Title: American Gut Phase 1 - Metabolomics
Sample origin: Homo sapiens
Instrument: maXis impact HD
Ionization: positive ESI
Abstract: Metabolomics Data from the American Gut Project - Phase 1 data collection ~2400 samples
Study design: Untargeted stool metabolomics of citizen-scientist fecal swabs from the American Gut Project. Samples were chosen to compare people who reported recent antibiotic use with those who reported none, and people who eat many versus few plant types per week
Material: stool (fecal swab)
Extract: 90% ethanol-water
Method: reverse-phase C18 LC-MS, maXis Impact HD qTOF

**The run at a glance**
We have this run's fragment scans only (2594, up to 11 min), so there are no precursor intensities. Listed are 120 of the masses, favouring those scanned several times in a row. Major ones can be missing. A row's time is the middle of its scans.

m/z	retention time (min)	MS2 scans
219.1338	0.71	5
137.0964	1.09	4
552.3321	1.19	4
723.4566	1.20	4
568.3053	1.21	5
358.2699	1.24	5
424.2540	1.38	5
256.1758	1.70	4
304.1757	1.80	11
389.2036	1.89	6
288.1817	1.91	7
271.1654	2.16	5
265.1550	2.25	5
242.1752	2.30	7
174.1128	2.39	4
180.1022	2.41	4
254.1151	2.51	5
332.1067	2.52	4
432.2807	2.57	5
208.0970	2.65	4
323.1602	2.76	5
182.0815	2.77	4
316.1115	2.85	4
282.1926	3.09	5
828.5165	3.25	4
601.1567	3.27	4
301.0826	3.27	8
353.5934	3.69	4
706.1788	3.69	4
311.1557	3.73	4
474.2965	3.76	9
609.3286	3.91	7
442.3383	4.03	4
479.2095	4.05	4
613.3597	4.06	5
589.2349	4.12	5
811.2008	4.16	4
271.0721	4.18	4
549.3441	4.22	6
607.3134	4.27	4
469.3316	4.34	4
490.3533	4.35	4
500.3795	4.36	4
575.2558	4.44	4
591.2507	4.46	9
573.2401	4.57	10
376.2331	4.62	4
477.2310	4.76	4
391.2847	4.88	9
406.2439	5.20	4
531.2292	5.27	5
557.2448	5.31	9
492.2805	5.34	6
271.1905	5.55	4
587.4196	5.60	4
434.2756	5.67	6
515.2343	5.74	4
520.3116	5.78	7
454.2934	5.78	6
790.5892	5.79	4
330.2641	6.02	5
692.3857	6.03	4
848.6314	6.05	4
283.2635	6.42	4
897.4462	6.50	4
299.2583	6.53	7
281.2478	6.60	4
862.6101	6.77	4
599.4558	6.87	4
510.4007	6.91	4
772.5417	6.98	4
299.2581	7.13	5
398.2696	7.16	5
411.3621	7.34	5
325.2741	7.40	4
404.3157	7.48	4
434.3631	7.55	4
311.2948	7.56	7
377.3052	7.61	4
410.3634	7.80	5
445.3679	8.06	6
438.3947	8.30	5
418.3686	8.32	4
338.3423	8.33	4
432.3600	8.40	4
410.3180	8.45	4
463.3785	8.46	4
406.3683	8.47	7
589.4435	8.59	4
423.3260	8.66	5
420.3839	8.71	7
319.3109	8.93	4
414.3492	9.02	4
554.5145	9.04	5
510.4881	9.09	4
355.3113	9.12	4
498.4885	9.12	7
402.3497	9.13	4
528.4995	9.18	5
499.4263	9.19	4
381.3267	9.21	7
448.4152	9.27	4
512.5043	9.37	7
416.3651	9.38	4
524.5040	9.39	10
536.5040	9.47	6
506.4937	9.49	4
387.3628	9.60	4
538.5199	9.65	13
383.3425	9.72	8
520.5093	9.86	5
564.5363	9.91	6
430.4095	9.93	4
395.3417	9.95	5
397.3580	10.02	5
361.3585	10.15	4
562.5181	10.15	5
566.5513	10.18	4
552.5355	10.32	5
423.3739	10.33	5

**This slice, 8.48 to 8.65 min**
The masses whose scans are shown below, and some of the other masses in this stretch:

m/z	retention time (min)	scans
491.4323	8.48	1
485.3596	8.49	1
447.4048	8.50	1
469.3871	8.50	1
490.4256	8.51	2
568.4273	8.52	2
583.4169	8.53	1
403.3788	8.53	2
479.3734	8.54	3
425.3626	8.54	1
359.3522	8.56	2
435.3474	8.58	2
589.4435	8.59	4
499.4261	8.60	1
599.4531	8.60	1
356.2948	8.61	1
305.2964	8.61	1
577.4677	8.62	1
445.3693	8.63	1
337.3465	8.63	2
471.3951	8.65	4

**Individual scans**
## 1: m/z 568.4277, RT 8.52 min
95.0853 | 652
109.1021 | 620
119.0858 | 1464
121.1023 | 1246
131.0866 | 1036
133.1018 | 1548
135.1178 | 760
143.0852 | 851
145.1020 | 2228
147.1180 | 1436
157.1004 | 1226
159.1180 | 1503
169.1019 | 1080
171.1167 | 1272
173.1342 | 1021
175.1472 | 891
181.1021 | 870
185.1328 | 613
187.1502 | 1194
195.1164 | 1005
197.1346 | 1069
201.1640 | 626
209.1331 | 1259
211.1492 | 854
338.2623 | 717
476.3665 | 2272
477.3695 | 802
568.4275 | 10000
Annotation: By mass alone: 171.1167 C13H15+, 169.1019 C13H13+, 143.0852 C11H11+, 133.1018 C10H13+, 119.0858 C9H11+, 95.0853 C7H11+.

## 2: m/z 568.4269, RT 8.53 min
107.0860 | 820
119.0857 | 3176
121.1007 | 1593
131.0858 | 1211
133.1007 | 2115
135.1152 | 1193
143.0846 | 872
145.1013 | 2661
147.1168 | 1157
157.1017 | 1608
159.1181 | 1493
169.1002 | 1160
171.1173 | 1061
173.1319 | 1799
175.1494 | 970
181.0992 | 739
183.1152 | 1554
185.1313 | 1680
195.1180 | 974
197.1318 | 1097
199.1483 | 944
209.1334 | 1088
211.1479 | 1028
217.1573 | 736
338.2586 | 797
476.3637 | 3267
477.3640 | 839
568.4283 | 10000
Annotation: Losses from the precursor: C3H9NO2 to 477.3640. By mass alone: 171.1173 C13H15+, 157.1017 C12H13+, 147.1168 C11H15+, 145.1013 C11H13+, 131.0858 C10H11+, 119.0857 C9H11+, 107.0860 C8H11+.

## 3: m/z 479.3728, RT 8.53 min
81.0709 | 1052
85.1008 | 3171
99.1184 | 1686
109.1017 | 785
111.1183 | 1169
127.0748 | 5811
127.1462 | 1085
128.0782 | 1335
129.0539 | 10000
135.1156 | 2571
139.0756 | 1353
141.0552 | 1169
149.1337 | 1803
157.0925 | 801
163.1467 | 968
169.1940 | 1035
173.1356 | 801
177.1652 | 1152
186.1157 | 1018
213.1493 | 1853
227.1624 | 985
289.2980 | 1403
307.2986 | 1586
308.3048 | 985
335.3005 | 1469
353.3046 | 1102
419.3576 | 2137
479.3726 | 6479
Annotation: Ion formula probably C29H51O5+. Estimated probability 0.59.
Peak formulas, by exact mass:
81.0709: C6H9+
85.1008: C6H13+
109.1017: C8H13+
127.0748: C7H11O2+
129.0539: C6H9O3+
139.0756: C8H11O2+
141.0552: C7H9O3+
213.1493: C12H21O3+
353.3046: C22H41O3+
479.3726: C29H51O5+ (precursor)
Structure candidates for C29H50O5 [M+H]+, most likely first:
Homocastasterone, CCC(C(C)C)C(O)C(O)C(C)C1CCC2C3CC(=O)C4CC(O)C(O)CC4(C)C3CCC12C (0.26)
CCC(C(C)C)C(O)C(O)C(C)C1CCC2C3CC(=O)C4(O)CC(O)CCC4(C)C3CCC12C (0.04)
none of these (0.70)

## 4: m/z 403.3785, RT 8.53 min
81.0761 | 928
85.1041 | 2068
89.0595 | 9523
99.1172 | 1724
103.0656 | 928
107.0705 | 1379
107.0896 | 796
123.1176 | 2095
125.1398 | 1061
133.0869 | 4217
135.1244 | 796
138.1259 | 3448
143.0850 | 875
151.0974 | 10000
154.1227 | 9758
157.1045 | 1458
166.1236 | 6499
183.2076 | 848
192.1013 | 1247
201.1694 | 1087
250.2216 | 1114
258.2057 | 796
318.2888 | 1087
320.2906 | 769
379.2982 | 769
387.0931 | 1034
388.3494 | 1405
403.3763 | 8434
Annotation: By mass alone: 154.1227 C9H16NO+, 107.0705 C4H11O3+, 99.1172 C7H15+, 89.0595 C4H9O2+. Commonly read as 89.0595 (polyethylene glycol unit), though other structures fit.

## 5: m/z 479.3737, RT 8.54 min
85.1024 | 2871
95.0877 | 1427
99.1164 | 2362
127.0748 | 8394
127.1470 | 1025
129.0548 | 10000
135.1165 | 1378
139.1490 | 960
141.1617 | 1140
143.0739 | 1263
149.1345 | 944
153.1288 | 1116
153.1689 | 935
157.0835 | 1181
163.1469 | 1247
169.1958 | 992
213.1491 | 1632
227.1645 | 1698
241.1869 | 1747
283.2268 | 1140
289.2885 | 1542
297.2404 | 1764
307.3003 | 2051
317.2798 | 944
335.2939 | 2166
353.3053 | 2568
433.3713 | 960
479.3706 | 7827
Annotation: By mass alone: 169.1958 C12H25+, 135.1165 C10H15+, 129.0548 C6H9O3+.

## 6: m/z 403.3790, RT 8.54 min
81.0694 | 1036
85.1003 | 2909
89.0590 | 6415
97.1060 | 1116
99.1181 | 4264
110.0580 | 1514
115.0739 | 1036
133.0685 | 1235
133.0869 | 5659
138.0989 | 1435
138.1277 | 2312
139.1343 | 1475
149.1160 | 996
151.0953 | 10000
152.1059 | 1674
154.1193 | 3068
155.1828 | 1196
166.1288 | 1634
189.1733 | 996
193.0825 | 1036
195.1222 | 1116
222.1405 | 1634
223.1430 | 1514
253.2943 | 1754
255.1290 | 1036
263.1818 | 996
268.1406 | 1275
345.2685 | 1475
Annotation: By mass alone: 138.1277 C9H16N+, 81.0694 C6H9+.

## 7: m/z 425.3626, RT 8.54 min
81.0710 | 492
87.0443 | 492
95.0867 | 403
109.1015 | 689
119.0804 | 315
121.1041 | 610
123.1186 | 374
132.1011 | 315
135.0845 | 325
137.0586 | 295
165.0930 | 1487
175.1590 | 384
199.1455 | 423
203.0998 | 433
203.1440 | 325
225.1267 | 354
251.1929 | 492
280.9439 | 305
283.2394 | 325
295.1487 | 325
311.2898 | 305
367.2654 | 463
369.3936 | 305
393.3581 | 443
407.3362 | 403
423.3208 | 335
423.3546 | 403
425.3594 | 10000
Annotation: By mass alone: 109.1015 C8H13+, 87.0443 C4H7O2+.

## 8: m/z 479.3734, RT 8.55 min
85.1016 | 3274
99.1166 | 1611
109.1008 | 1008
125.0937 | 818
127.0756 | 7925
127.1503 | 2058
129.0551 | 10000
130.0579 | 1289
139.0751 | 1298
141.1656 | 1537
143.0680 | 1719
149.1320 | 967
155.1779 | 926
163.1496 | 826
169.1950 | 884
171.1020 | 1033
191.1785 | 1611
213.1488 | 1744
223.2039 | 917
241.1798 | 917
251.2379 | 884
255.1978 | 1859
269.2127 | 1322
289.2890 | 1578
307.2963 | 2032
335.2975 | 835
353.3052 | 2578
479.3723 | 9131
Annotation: Ion formula probably C29H51O5+. A better scan would help confirm this. Estimated probability 0.77.
Peak formulas, by exact mass:
85.1016: C6H13+
99.1166: C7H15+
109.1008: C8H13+
127.0756: C7H11O2+
129.0551: C6H9O3+
139.0751: C8H11O2+
149.1320: C11H17+
169.1950: C12H25+
171.1020: C9H15O3+
213.1488: C12H21O3+
241.1798: C14H25O3+
251.2379: C17H31O+
289.2890: C21H37+
353.3052: C22H41O3+
479.3723: C29H51O5+ (precursor)

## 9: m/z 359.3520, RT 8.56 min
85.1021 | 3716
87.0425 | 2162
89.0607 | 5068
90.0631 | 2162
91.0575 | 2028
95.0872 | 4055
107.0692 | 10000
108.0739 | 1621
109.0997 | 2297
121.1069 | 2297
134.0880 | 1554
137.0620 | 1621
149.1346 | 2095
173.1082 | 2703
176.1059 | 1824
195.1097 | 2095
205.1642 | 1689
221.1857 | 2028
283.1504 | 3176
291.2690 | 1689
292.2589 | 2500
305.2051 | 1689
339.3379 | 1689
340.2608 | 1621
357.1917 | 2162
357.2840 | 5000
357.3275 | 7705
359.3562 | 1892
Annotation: Composition C22H47O3+; not identified further. A better scan would help confirm this. Some main peaks are unassigned, so the spectrum may be mixed.

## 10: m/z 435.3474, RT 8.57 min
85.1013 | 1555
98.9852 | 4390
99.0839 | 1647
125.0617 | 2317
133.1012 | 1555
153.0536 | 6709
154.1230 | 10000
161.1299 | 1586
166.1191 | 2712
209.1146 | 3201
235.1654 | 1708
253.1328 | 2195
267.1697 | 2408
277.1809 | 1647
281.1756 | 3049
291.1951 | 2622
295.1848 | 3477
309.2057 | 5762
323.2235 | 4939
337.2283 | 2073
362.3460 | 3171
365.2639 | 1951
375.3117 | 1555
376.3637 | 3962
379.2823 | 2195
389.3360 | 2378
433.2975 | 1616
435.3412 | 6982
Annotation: By mass alone: 154.1230 C9H16NO+, 133.1012 C10H13+, 85.1013 C6H13+.

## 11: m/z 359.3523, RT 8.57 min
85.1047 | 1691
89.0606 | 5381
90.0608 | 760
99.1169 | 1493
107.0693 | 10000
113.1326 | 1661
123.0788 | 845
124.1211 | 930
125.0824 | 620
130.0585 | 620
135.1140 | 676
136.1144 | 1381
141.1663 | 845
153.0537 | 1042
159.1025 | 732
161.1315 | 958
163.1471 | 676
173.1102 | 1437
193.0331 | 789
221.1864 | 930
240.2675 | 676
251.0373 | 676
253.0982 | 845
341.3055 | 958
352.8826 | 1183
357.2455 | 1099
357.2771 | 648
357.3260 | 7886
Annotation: Composition C22H47O3+; not identified further. A better scan would help confirm this.

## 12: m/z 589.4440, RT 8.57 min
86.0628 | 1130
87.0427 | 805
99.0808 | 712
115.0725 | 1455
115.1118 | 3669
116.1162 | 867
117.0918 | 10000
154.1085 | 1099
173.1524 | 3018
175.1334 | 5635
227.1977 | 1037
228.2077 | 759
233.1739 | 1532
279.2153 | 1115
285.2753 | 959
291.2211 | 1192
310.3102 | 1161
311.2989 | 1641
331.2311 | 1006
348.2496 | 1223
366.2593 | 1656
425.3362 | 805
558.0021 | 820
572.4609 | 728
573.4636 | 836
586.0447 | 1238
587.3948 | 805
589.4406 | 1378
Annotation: Ion formula probably C36H61O6+. A better scan would help confirm this.

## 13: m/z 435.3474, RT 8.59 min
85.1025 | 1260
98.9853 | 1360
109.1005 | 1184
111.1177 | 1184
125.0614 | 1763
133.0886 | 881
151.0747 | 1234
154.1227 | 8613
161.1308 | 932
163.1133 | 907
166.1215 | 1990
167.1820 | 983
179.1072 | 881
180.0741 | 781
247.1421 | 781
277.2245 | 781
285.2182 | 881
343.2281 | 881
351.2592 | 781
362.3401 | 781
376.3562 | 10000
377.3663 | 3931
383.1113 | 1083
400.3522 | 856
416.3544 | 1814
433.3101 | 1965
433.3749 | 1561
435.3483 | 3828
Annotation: By mass alone: 154.1227 C9H16NO+.

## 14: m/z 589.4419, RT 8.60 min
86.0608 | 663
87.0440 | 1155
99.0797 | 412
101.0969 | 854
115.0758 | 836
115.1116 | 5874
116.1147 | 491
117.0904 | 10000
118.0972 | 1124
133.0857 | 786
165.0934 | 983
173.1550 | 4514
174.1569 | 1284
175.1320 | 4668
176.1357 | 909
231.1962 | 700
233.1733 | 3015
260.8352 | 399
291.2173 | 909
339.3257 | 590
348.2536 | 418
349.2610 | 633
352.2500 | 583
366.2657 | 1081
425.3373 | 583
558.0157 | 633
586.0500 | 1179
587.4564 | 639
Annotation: By mass alone: 133.0857 C6H13O3+, 118.0972 C4H12N3O+, 115.1116 C7H15O+, 115.0758 C6H11O2+, 87.0440 C4H7O2+.

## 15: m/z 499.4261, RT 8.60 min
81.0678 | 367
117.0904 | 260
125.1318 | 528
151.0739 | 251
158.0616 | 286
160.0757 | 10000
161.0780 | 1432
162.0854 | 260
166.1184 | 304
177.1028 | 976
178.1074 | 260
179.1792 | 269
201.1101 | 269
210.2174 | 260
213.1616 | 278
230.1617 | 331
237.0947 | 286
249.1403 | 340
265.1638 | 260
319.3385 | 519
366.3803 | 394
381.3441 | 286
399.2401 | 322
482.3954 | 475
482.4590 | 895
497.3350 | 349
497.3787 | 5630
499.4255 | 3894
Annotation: Likely N-behenoyl-5-hydroxytryptamide, CCCCCCCCCCCCCCCCCCCCCC(=O)NCCc1c[nH]c2ccc(O)cc12 or a close isomer (C32H54N2O2, [M+H]+). A better scan would help confirm this. Estimated probability 0.70.
Peak formulas, by exact mass:
125.1318: C9H17+
160.0757: C10H10NO+
177.1028: C10H13N2O+
499.4255: C32H55N2O2+ (precursor)
Structure candidates for C32H54N2O2 [M+H]+, most likely first:
N-behenoyl-5-hydroxytryptamide, CCCCCCCCCCCCCCCCCCCCCC(=O)NCCc1c[nH]c2ccc(O)cc12 (0.38)
none of these (0.62)

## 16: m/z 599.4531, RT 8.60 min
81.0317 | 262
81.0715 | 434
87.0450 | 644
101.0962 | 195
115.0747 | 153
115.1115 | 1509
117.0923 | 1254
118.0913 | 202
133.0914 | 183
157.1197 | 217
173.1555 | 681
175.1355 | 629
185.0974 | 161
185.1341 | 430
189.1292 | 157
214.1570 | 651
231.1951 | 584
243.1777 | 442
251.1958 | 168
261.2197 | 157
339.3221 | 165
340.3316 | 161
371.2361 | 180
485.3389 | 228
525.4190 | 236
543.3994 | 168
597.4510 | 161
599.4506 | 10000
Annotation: By mass alone: 115.1115 C7H15O+, 101.0962 C6H13O+.

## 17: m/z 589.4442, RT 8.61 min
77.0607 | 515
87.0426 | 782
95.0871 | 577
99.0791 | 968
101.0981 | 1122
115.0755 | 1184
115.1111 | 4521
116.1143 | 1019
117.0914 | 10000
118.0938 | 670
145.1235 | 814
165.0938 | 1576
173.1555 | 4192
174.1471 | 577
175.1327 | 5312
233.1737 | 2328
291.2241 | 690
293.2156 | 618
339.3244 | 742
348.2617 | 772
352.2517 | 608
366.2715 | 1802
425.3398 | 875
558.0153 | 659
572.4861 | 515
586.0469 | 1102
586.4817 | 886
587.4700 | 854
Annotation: Ion formula probably C36H61O6+. A better scan would help confirm this. Estimated probability 0.84.
Peak formulas, by exact mass:
77.0607: C3H9O2+
115.0755: C6H11O2+
115.1111: C7H15O+
117.0914: C6H13O2+
175.1327: C9H19O3+

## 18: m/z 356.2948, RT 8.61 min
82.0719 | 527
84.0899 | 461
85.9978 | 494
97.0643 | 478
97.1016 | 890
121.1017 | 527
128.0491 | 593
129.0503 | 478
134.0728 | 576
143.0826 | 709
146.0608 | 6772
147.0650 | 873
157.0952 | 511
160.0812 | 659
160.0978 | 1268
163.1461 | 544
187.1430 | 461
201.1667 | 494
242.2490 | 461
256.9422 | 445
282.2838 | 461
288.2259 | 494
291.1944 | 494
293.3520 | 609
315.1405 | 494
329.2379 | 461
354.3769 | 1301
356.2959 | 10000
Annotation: Ion formula probably C24H38NO+. Estimated probability 0.57.
Peak formulas, by exact mass:
97.0643: C6H9O+
97.1016: C7H13+
121.1017: C9H13+
128.0491: C9H6N+
146.0608: C9H8NO+
242.2490: C15H32NO+
356.2959: C24H38NO+ (precursor)
Structure candidates for C24H37NO [M+H]+, most likely first:
2-cyclobutyl-1-dodecylindol-4-ol, CCCCCCCCCCCCn1c(C2CCC2)cc2c(O)cccc21 (0.10)
none of these (0.90)

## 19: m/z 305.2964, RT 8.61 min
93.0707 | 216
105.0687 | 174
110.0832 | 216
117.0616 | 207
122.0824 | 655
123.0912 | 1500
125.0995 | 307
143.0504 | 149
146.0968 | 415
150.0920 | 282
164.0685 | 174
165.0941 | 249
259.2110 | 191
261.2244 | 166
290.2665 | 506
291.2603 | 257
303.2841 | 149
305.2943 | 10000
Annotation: Ion formula probably C20H37N2+. A better scan would help confirm this.

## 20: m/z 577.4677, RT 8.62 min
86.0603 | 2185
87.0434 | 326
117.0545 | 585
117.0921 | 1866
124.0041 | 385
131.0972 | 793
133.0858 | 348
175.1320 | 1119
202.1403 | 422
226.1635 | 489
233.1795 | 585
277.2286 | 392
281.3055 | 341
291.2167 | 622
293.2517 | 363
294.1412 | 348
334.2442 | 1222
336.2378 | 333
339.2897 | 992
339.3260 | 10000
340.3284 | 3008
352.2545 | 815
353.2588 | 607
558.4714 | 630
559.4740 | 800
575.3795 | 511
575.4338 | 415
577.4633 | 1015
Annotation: Ion formula probably C32H65O8+. A better scan would help confirm this. Estimated probability 0.79.
Peak formulas, by exact mass:
117.0545: C5H9O3+
117.0921: C6H13O2+
291.2167: C15H31O5+
339.3260: C22H43O2+
577.4633: C32H65O8+ (precursor)

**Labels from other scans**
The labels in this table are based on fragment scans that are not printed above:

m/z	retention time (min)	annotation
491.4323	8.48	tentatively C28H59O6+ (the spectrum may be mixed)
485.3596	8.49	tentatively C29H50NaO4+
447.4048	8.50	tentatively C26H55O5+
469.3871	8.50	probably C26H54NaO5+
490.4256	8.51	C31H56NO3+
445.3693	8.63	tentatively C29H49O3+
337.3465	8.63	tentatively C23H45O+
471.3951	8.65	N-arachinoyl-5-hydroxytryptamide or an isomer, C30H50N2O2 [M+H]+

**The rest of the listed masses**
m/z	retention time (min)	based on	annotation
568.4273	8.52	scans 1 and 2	unassigned
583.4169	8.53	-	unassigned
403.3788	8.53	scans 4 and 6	unassigned
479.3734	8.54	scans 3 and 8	tentatively C29H51O5+
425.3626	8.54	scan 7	unassigned
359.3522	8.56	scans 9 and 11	probably C22H47O3+ (the spectrum may be mixed)
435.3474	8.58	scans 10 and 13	unassigned
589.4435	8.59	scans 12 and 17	tentatively C36H61O6+
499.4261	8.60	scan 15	likely N-behenoyl-5-hydroxytryptamide or an isomer, C32H54N2O2 [M+H]+
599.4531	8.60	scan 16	unassigned
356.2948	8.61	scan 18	tentatively C24H38NO+
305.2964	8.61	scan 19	tentatively C20H37N2+
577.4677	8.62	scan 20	tentatively C32H65O8+